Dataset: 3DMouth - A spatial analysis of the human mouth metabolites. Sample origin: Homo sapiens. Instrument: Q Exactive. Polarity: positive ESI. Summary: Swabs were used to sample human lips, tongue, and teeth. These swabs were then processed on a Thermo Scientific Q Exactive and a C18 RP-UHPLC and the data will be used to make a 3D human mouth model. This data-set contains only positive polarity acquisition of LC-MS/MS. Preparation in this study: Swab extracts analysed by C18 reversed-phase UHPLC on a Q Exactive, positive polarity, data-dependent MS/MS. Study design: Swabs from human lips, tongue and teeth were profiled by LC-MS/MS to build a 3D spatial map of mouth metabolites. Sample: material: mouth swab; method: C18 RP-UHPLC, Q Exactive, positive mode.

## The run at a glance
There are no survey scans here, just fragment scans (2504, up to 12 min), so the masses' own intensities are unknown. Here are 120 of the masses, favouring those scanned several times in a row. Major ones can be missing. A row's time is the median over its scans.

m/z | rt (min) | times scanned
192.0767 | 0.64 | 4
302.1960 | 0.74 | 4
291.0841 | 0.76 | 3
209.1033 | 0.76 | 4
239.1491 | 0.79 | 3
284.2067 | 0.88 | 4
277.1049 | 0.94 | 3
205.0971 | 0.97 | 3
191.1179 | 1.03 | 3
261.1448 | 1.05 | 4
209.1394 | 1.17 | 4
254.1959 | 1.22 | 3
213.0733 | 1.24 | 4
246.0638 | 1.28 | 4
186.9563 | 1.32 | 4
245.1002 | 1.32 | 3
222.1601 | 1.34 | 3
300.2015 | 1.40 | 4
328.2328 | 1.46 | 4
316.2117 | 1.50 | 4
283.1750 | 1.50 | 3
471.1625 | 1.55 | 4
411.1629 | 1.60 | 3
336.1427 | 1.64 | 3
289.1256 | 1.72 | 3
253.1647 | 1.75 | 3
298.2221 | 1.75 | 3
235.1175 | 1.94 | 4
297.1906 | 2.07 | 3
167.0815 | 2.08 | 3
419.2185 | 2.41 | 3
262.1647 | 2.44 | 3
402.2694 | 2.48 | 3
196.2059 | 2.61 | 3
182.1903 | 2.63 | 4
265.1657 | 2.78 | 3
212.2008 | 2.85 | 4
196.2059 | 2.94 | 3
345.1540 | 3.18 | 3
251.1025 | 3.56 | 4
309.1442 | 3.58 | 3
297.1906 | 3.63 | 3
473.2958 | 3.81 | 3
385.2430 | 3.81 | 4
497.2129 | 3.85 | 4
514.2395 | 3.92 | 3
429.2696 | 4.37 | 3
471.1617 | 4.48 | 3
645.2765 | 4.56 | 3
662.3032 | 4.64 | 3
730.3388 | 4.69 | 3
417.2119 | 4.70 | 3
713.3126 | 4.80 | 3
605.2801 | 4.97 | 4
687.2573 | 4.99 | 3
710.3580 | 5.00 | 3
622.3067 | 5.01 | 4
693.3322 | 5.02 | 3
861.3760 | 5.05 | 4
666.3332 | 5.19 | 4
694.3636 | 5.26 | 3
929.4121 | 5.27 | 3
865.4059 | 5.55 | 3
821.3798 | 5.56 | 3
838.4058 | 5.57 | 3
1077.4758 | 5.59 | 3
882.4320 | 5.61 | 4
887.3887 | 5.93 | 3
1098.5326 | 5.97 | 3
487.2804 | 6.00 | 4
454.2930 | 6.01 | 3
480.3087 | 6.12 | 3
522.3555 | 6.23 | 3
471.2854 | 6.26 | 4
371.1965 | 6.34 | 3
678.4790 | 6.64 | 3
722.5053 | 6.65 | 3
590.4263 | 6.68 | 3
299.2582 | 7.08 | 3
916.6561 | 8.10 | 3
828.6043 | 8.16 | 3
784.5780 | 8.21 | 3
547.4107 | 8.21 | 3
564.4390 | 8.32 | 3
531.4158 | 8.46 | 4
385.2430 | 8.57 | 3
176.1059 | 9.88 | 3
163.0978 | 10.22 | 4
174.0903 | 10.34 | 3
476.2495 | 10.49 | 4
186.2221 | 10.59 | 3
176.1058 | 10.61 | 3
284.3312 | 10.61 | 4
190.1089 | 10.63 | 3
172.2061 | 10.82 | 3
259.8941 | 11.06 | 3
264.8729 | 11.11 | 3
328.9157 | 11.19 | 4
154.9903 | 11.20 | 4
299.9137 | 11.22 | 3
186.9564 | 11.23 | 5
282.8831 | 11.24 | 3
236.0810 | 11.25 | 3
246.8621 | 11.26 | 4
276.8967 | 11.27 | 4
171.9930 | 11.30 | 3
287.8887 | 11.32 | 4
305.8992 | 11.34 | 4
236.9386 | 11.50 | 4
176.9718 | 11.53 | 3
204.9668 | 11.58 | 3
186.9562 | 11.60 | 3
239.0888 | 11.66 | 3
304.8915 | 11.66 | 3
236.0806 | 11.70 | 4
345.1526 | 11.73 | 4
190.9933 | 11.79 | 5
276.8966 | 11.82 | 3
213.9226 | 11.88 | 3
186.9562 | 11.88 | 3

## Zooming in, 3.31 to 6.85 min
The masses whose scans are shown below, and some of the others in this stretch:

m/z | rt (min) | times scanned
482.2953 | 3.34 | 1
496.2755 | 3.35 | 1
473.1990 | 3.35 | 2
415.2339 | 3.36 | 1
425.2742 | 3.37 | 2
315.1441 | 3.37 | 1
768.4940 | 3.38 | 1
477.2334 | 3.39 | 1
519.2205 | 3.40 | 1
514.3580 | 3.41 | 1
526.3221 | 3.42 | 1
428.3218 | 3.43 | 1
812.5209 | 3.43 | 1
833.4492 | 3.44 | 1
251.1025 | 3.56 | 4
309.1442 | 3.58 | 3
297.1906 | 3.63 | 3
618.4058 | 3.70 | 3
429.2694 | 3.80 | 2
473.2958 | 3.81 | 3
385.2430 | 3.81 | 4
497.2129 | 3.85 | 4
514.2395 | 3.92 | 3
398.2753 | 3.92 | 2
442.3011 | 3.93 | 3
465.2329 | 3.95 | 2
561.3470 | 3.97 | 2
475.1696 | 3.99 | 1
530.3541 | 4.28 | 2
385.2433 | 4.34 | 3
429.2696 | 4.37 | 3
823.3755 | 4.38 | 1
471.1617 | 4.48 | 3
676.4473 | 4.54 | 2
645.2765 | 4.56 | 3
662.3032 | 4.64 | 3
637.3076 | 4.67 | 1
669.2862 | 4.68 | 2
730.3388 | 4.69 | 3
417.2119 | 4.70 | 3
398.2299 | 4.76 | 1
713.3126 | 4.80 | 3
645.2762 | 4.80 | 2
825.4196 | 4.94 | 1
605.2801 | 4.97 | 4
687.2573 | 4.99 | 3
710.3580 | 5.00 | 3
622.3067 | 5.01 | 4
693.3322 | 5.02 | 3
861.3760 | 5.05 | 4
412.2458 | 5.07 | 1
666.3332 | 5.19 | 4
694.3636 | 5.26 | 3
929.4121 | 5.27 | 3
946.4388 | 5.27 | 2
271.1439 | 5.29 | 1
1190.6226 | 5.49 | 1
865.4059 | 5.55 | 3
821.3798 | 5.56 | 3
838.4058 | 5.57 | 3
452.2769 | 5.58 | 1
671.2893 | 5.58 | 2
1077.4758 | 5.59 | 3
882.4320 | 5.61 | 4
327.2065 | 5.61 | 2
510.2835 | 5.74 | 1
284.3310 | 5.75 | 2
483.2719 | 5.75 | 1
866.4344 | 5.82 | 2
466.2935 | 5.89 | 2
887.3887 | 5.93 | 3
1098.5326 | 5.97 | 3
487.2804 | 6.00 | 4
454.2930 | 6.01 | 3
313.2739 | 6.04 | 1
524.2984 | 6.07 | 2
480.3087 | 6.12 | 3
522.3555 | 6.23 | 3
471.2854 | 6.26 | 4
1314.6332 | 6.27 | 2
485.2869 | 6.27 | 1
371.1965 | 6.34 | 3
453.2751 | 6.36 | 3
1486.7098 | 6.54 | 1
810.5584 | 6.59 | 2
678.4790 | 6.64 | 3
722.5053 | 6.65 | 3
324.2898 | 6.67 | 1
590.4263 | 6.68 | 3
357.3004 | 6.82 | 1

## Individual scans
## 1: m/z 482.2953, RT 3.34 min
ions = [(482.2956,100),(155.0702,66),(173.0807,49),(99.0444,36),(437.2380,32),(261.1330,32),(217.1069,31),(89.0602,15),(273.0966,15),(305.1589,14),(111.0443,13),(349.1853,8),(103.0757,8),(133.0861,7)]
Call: Tentative composition C22H44NO10+. Estimated probability 0.60.
Peaks: 482.2956 precursor; 437.2380 C20H37O10+; 349.1853 C16H29O8+; 305.1589 C14H25O7+; 261.1330 C12H21O6+; 217.1069 C10H17O5+; 173.0807 C8H13O4+; 111.0443 C6H7O2+; 103.0757 C5H11O2+; 99.0444 C5H7O2+; 89.0602 C4H9O2+

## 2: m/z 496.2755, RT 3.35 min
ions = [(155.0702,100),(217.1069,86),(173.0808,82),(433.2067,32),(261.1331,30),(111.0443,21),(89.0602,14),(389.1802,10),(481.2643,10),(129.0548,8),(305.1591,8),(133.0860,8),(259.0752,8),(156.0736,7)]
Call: Ion C22H42NO11+, likely [M+NH4]+ of C22H38O11; structure open. Estimated probability 0.84.
Peaks: 433.2067 C20H33O10+; 305.1591 C14H25O7+; 261.1331 C12H21O6+; 259.0752 C18H11O2+; 217.1069 C10H17O5+; 173.0808 C8H13O4+; 129.0548 C6H9O3+; 111.0443 C6H7O2+; 89.0602 C4H9O2+

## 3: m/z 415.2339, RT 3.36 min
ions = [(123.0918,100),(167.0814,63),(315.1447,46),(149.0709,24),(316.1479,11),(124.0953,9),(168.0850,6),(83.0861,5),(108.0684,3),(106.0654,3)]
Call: Tentative composition C22H31N4O4+. Estimated probability 0.78.
Peaks: 315.1447 C16H19N4O3+; 167.0814 C8H11N2O2+; 149.0709 C8H9N2O+; 123.0918 C7H11N2+; 83.0861 C6H11+

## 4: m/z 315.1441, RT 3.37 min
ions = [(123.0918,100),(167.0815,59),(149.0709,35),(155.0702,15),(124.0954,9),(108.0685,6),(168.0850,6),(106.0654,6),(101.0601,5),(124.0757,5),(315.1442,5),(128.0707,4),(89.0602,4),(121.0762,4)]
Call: Tentative composition C15H23O7+. Another ion of the same compound would help confirm this. Some main peaks are unassigned, so the spectrum may be mixed.

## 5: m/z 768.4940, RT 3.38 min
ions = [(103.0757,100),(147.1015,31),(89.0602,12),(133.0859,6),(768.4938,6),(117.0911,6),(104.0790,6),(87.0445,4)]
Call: Tentatively COCCOCCOCCOCCOCCOCCOCCOCCOCCOCCOCCOCCOCCOCCOCCOCCOC (C34H70O17, [M+NH4]+). Estimated probability 0.64.
Peaks: 768.4938 precursor; 147.1015 C7H15O3+; 117.0911 C6H13O2+; 103.0757 C5H11O2+; 89.0602 C4H9O2+
Candidates for C34H70O17 [M+NH4]+, with the chance of each: COCCOCCOCCOCCOCCOCCOCCOCCOCCOCCOCCOCCOCCOCCOCCOCCOC 64%; none of these 36%

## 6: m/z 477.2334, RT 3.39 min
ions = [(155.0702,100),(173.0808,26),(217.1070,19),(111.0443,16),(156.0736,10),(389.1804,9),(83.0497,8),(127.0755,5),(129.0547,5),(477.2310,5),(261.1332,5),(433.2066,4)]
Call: Ion C22H37O11+, likely [M+H]+ of C22H36O11; structure open. Estimated probability 0.79.
Peaks: 477.2310 precursor; 389.1804 C18H29O9+; 261.1332 C12H21O6+; 217.1070 C10H17O5+; 173.0808 C8H13O4+; 129.0547 C6H9O3+; 127.0755 C7H11O2+; 111.0443 C6H7O2+; 83.0497 C5H7O+
Candidates for C22H36O11 [M+H]+, with the chance of each: O=C1CCCCC(=O)OCCOCCOC(=O)CCCCC(=O)OCCOCCOCCO1 (in silico) 20%; none of these 80%

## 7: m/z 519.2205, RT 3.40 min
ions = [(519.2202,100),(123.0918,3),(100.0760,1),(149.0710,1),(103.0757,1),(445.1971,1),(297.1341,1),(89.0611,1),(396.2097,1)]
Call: Composition C22H40KO11+; not identified further. Another ion of the same compound would help confirm this.

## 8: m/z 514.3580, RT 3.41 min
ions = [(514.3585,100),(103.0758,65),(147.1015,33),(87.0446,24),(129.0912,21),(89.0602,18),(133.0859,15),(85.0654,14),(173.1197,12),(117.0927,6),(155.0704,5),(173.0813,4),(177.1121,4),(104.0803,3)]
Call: Small ions: 103.0758 C5H11O2+, 89.0602 C4H9O2+, 87.0446 C4H7O2+, 85.0654 C5H9O+. Often a marker: 89.0602 (polyethylene glycol unit); isomers are possible.

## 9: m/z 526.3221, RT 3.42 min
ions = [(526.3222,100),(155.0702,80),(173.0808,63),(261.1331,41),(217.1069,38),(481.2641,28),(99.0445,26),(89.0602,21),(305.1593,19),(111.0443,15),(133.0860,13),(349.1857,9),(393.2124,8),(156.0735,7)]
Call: Tentative composition C24H48NO11+. Estimated probability 0.53.
Peaks: 526.3222 precursor; 481.2641 C22H41O11+; 393.2124 C18H33O9+; 349.1857 C16H29O8+; 305.1593 C14H25O7+; 261.1331 C12H21O6+; 217.1069 C10H17O5+; 173.0808 C8H13O4+; 111.0443 C6H7O2+; 99.0445 C5H7O2+; 89.0602 C4H9O2+

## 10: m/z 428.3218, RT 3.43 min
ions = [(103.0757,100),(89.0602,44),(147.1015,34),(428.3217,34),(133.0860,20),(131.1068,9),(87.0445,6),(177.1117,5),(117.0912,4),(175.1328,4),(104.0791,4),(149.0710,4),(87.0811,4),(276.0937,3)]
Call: Ion C20H46NO8+, likely [M+NH4]+ of C20H42O8; structure open. Estimated probability 0.86. Likely class: Organooxygen compounds.
Peaks: 428.3217 precursor; 177.1117 C8H17O4+; 175.1328 C9H19O3+; 147.1015 C7H15O3+; 131.1068 C7H15O2+; 117.0912 C6H13O2+; 103.0757 C5H11O2+; 89.0602 C4H9O2+; 87.0445 C4H7O2+
Candidates for C20H42O8 [M+NH4]+, with the chance of each: CCC(C)COCCOCCOCCOCCOCCOCCOCCOC 19%; CCCCCOCCOCCOCCOCCOCCOCCOCCOC 15%; CC(C)OCCOCCOCCOCCOCCOCCOCCOC(C)C 10%; none of these 56%

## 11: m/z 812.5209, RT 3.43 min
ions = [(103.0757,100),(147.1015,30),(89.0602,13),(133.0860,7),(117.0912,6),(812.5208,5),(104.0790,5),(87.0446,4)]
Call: Tentatively COCCOCCOCCOCCOCCOCCOCCOCCOCCOCCOCCOCCOCCOCCOCCOCCOCCOC (C36H74O18, [M+NH4]+). Estimated probability 0.58. Likely class: Organooxygen compounds.
Peaks: 812.5208 precursor; 147.1015 C7H15O3+; 117.0912 C6H13O2+; 103.0757 C5H11O2+; 89.0602 C4H9O2+; 87.0446 C4H7O2+
Candidates for C36H74O18 [M+NH4]+, with the chance of each: COCCOCCOCCOCCOCCOCCOCCOCCOCCOCCOCCOCCOCCOCCOCCOCCOCCOC 58%; COCCOCCOCCOCCOCCOCC(COCCOCCOCCOCCOCCOC)OCCOCCOCCOCCOCCOC 5%; none of these 37%

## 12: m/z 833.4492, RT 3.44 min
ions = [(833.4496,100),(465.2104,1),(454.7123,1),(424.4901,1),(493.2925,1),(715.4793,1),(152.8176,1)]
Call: Comes out with scan 11, and together they fit one molecule, C36H74O18, as [M+NH4]+ there and [M+K]+ here. So this ion is probably C36H74KO18+.

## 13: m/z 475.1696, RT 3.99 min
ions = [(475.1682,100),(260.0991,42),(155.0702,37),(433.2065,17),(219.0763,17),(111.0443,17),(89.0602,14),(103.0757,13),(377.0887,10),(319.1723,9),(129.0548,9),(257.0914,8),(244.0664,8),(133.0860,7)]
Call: Small ions: 103.0757 C5H11O2+, 89.0602 C4H9O2+. Often a marker: 89.0602 (polyethylene glycol unit); isomers are possible.

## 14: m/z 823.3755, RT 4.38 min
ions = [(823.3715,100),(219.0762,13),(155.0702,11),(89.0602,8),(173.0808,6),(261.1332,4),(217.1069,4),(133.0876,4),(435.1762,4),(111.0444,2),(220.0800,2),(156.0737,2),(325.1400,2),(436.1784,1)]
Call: Small ions: 111.0444 C6H7O2+, 89.0602 C4H9O2+. Often a marker: 89.0602 (polyethylene glycol unit); isomers are possible.

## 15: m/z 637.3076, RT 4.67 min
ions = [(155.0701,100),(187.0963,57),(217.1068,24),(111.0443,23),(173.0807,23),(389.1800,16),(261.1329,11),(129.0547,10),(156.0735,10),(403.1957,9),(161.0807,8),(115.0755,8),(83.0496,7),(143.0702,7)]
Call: Ion C29H49O15+, likely [M+H]+ of C29H48O15; structure open. Estimated probability 0.78.
Peaks: 403.1957 C19H31O9+; 389.1800 C18H29O9+; 261.1329 C12H21O6+; 217.1068 C10H17O5+; 187.0963 C9H15O4+; 173.0807 C8H13O4+; 161.0807 C7H13O4+; 143.0702 C7H11O3+; 129.0547 C6H9O3+; 115.0755 C6H11O2+; 111.0443 C6H7O2+; 83.0496 C5H7O+
Candidates for C29H48O15 [M+H]+, with the chance of each: COC(=O)CCCCC(=O)OCCOCCOC(=O)CCCCC(=O)OCCOCCOC(=O)CCCCC(=O)OCCO (in silico) 13%; none of these 87%

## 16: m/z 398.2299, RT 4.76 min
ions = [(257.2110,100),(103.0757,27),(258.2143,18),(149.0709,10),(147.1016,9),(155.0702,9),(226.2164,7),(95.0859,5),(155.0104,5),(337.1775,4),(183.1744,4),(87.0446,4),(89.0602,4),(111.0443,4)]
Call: Fragments are those of a lysophosphatidylethanolamine. Mass fits LPE 12:0, C17H36NO7P, as [M+H]+.
Peaks: 337.1775 C15H30O6P+; 257.2110 C15H29O3+; 226.2164 C14H28NO+; 183.1744 C12H23O+; 155.0104 C3H8O5P+; 147.1016 C7H15O3+; 111.0443 C6H7O2+; 103.0757 C5H11O2+; 95.0859 C7H11+; 89.0602 C4H9O2+; 87.0446 C4H7O2+

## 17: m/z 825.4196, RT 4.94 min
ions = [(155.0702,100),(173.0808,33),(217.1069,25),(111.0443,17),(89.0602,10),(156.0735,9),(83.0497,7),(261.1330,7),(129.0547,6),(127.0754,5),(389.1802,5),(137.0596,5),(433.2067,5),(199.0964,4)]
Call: Small ions: 89.0602 C4H9O2+, 83.0497 C5H7O+.

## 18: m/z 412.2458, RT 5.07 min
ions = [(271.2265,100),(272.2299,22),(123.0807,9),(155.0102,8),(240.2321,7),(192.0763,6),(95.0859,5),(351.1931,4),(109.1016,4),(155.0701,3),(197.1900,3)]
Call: lysophosphatidylethanolamine; LPE 13:0; C18H38NO7P; [M+H]+.
Peaks: 351.1931 C16H32O6P+; 271.2265 C16H31O3+; 240.2321 C15H30NO+; 155.0102 C3H8O5P+; 123.0807 C8H11O+; 95.0859 C7H11+

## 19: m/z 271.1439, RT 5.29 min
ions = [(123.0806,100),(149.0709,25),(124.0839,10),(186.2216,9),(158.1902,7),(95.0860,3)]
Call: Tentative composition C16H19N2O2+. Estimated probability 0.80.
Peaks: 149.0709 C8H9N2O+; 123.0806 C8H11O+

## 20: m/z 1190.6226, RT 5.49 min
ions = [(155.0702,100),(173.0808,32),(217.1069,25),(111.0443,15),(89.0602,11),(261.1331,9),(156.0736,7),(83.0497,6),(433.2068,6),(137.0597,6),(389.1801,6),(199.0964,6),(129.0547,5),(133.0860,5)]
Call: Small ions: 89.0602 C4H9O2+, 83.0497 C5H7O+.

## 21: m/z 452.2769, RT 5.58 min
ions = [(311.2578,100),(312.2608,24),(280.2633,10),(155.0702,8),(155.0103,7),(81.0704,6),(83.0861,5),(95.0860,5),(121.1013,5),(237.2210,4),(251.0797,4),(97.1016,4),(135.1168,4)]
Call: [M+H]+ of LPE 16:1, C21H42NO7P (rule-based lipid annotation).
Peaks: 311.2578 C19H35O3+; 280.2633 C18H34NO+; 237.2210 C16H29O+; 155.0103 C3H8O5P+; 121.1013 C9H13+; 95.0860 C7H11+; 83.0861 C6H11+; 81.0704 C6H9+

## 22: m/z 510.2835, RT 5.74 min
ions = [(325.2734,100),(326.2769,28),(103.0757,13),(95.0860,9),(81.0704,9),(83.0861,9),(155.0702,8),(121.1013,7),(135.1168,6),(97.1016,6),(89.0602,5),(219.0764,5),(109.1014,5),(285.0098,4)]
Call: Composition C23H45NO9P+; not identified further. Estimated probability 0.95.
Peaks: 325.2734 C20H37O3+; 135.1168 C10H15+; 121.1013 C9H13+; 109.1014 C8H13+; 103.0757 C5H11O2+; 97.1016 C7H13+; 95.0860 C7H11+; 89.0602 C4H9O2+; 83.0861 C6H11+; 81.0704 C6H9+

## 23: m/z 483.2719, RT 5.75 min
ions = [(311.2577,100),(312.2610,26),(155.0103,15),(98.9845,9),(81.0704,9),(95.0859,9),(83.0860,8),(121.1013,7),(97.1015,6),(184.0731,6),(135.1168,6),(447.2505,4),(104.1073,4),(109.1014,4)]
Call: Ion C22H44O9P+, likely [M+H]+ of C22H43O9P; structure open. Estimated probability 0.96. Likely class: Glycerophospholipids.
Peaks: 447.2505 C22H40O7P+; 311.2577 C19H35O3+; 155.0103 C3H8O5P+; 135.1168 C10H15+; 121.1013 C9H13+; 109.1014 C8H13+; 98.9845 H4O4P+; 97.1015 C7H13+; 95.0859 C7H11+; 83.0860 C6H11+; 81.0704 C6H9+

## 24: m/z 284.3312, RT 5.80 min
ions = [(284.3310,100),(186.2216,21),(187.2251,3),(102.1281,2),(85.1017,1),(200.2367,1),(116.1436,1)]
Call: Tentative composition C19H42N+. Estimated probability 0.77.
Peaks: 284.3310 precursor; 186.2216 C12H28N+; 102.1281 C6H16N+

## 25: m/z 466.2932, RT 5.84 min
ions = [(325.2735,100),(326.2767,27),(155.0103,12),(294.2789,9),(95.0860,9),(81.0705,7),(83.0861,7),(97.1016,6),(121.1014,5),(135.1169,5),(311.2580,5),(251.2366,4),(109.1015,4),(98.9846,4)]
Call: Level 3: LPE 17:1 | C22H44NO7P | [M+H]+.
Peaks: 325.2735 C20H37O3+; 311.2580 C19H35O3+; 294.2789 C19H36NO+; 251.2366 C17H31O+; 155.0103 C3H8O5P+; 135.1169 C10H15+; 121.1014 C9H13+; 97.1016 C7H13+; 95.0860 C7H11+; 83.0861 C6H11+; 81.0705 C6H9+

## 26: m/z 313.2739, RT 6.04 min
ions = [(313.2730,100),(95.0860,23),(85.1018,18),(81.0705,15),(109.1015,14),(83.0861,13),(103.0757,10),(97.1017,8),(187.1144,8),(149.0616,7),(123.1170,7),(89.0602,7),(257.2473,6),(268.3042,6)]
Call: Composition C19H37O3+; not identified further. May be an in-source fragment. Estimated probability 1.00.
Peaks: 313.2730 precursor; 257.2473 C16H33O2+; 123.1170 C9H15+; 109.1015 C8H13+; 103.0757 C5H11O2+; 97.1017 C7H13+; 95.0860 C7H11+; 85.1018 C6H13+; 83.0861 C6H11+; 81.0705 C6H9+

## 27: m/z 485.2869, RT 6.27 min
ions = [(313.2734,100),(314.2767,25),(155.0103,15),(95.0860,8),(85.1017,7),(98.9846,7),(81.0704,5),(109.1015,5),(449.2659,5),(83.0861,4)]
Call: [M+H]+ of LPG 16:0, C22H45O9P; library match, given at the level the spectrum supports.
Peaks: 449.2659 C22H42O7P+; 313.2734 C19H37O3+; 155.0103 C3H8O5P+; 109.1015 C8H13+

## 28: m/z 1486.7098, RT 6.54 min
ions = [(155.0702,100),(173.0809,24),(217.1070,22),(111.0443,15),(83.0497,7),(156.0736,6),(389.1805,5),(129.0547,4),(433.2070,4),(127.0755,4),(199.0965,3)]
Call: Small ions: 111.0443 C6H7O2+, 83.0497 C5H7O+.

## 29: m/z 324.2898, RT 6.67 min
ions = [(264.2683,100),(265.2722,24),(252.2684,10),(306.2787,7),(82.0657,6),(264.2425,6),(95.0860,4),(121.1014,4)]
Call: Composition C20H38NO2+; not identified further. Estimated probability 1.00.
Peaks: 306.2787 C20H36NO+; 264.2683 C18H34N+; 252.2684 C17H34N+; 82.0657 C5H8N+

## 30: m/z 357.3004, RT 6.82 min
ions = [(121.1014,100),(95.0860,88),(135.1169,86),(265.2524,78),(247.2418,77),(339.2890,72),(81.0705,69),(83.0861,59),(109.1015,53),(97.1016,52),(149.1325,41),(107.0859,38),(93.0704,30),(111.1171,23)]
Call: Lipid MG 18:1 (C21H40O4, [M+H]+), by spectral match.
Peaks: 339.2890 C21H39O3+; 265.2524 C18H33O+; 247.2418 C18H31+; 149.1325 C11H17+; 135.1169 C10H15+; 121.1014 C9H13+; 111.1171 C8H15+; 109.1015 C8H13+; 107.0859 C8H11+; 97.1016 C7H13+; 95.0860 C7H11+; 93.0704 C7H9+; 83.0861 C6H11+; 81.0705 C6H9+

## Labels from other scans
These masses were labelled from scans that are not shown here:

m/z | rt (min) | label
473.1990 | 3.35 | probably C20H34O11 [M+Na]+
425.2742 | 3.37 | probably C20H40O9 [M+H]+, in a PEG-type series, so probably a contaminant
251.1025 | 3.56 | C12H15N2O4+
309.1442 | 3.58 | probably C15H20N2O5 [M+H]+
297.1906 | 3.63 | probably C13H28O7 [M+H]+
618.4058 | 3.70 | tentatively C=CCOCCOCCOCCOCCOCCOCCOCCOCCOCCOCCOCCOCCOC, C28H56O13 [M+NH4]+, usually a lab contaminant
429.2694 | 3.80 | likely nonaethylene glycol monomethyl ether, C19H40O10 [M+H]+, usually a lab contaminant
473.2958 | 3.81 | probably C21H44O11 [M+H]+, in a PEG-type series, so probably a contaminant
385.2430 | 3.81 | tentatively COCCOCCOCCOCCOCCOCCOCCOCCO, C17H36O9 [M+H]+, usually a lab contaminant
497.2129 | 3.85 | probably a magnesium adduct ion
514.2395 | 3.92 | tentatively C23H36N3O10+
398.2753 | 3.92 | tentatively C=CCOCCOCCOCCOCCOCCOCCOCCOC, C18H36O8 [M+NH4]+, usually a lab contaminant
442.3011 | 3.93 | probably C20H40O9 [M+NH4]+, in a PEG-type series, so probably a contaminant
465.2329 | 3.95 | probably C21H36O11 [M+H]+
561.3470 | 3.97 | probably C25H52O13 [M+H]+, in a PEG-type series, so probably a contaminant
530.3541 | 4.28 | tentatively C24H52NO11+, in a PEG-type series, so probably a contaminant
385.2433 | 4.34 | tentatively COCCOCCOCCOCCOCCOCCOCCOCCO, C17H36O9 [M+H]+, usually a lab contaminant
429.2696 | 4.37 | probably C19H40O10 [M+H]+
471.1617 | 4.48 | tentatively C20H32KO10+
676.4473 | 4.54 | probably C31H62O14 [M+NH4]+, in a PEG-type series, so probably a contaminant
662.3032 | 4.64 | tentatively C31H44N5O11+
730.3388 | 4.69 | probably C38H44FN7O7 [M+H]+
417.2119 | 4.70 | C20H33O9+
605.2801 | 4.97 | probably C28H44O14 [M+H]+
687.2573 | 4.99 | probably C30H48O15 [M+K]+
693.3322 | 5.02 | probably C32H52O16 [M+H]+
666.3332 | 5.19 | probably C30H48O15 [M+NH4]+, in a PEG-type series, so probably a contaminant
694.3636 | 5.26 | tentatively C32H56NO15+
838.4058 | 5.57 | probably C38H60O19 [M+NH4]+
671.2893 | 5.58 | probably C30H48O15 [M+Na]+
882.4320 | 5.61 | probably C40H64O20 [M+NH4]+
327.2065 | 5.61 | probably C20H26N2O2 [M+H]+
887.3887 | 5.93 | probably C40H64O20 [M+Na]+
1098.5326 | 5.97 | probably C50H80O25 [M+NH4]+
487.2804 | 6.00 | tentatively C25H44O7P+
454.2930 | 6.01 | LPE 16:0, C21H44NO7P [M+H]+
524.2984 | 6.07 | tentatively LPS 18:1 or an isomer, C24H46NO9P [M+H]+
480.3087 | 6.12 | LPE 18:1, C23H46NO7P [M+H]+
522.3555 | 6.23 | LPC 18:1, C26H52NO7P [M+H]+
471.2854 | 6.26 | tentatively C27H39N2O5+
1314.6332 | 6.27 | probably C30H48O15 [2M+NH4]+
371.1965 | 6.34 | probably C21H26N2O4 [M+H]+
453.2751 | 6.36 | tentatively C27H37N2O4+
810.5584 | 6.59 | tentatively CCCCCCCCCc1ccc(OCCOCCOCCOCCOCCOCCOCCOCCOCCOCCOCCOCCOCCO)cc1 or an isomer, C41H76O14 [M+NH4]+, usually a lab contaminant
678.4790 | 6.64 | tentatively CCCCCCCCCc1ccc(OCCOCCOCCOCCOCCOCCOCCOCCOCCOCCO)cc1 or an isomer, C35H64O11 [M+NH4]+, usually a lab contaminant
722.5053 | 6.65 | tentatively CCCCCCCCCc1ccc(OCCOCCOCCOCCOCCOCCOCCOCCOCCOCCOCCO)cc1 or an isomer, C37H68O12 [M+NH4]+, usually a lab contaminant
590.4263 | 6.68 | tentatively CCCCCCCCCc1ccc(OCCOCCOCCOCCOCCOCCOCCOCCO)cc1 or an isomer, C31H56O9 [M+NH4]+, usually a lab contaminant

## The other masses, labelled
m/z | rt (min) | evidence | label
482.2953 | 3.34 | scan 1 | tentatively C22H44NO10+, in a PEG-type series, so probably a contaminant
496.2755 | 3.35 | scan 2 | probably C22H38O11 [M+NH4]+
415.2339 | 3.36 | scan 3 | tentatively C22H31N4O4+
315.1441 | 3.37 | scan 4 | tentatively C15H23O7+ (the spectrum may be mixed)
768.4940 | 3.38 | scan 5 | tentatively COCCOCCOCCOCCOCCOCCOCCOCCOCCOCCOCCOCCOCCOCCOCCOCCOC, C34H70O17 [M+NH4]+, usually a lab contaminant
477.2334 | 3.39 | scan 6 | probably C22H36O11 [M+H]+
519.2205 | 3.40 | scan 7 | probably C22H40KO11+
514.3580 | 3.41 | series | probably a PEG-type polymer or detergent, in a series 44.026 Da apart in neutral mass
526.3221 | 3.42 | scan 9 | tentatively C24H48NO11+, in a PEG-type series, so probably a contaminant
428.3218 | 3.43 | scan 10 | probably C20H42O8 [M+NH4]+
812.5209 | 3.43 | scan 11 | tentatively COCCOCCOCCOCCOCCOCCOCCOCCOCCOCCOCCOCCOCCOCCOCCOCCOCCOC, C36H74O18 [M+NH4]+, usually a lab contaminant
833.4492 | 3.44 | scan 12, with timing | probably [M+K]+ of the molecule that gives 812.5209 (C36H74O18), usually a lab contaminant
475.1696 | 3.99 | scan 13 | unlabelled
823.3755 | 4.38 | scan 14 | unlabelled
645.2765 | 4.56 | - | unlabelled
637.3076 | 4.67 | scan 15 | probably C29H48O15 [M+H]+
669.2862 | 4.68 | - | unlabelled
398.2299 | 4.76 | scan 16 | LPE 12:0, C17H36NO7P [M+H]+
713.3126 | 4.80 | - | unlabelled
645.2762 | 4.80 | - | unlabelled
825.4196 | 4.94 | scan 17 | unlabelled
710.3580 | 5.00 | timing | probably [M+NH4]+ of the molecule that gives 693.3322 (C32H52O16)
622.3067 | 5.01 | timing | probably [M+NH4]+ of the molecule that gives 605.2801 (C28H44O14)
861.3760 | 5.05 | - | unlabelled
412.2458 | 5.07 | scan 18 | LPE 13:0, C18H38NO7P [M+H]+
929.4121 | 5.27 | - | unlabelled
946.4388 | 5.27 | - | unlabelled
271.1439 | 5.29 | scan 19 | tentatively C16H19N2O2+
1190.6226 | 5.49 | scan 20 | unlabelled
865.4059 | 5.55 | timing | probably [M+H]+ of the molecule that gives 882.4320 (C40H64O20)
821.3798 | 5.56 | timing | probably [M+H]+ of the molecule that gives 838.4058 (C38H60O19)
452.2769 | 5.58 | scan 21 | LPE 16:1, C21H42NO7P [M+H]+
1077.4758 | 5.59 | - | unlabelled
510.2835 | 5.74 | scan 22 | C23H45NO9P+
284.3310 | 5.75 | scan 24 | tentatively C19H42N+
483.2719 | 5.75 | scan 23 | probably C22H43O9P [M+H]+
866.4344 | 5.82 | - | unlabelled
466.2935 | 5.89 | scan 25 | LPE 17:1, C22H44NO7P [M+H]+
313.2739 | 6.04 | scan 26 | C19H37O3+
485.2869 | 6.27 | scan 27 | putatively LPG 16:0, C22H45O9P [M+H]+
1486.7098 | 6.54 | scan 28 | unlabelled
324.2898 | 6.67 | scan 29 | C20H38NO2+
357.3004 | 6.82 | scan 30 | putatively MG 18:1, C21H40O4 [M+H]+

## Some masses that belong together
- At 3.43 min, 2 masses probably come from one molecule, tentatively COCCOCCOCCOCCOCCOCCOCCOCCOCCOCCOCCOCCOCCOCCOCCOCCOCCOC (C36H74O18), usually a lab contaminant: 812.5209 [M+NH4]+ and 833.4492 [M+K]+.
- At 4.97 min, 2 masses probably come from one molecule, C28H44O14: 605.2801 [M+H]+ and 622.3067 [M+NH4]+.
- At 5.02 min, 2 masses probably come from one molecule, C32H52O16: 693.3322 [M+H]+ and 710.3580 [M+NH4]+.
- At 5.57 min, 2 masses probably come from one molecule, C38H60O19: 838.4058 [M+NH4]+ and 821.3798 [M+H]+.
- At 5.61 min, 2 masses probably come from one molecule, C40H64O20: 882.4320 [M+NH4]+ and 865.4059 [M+H]+.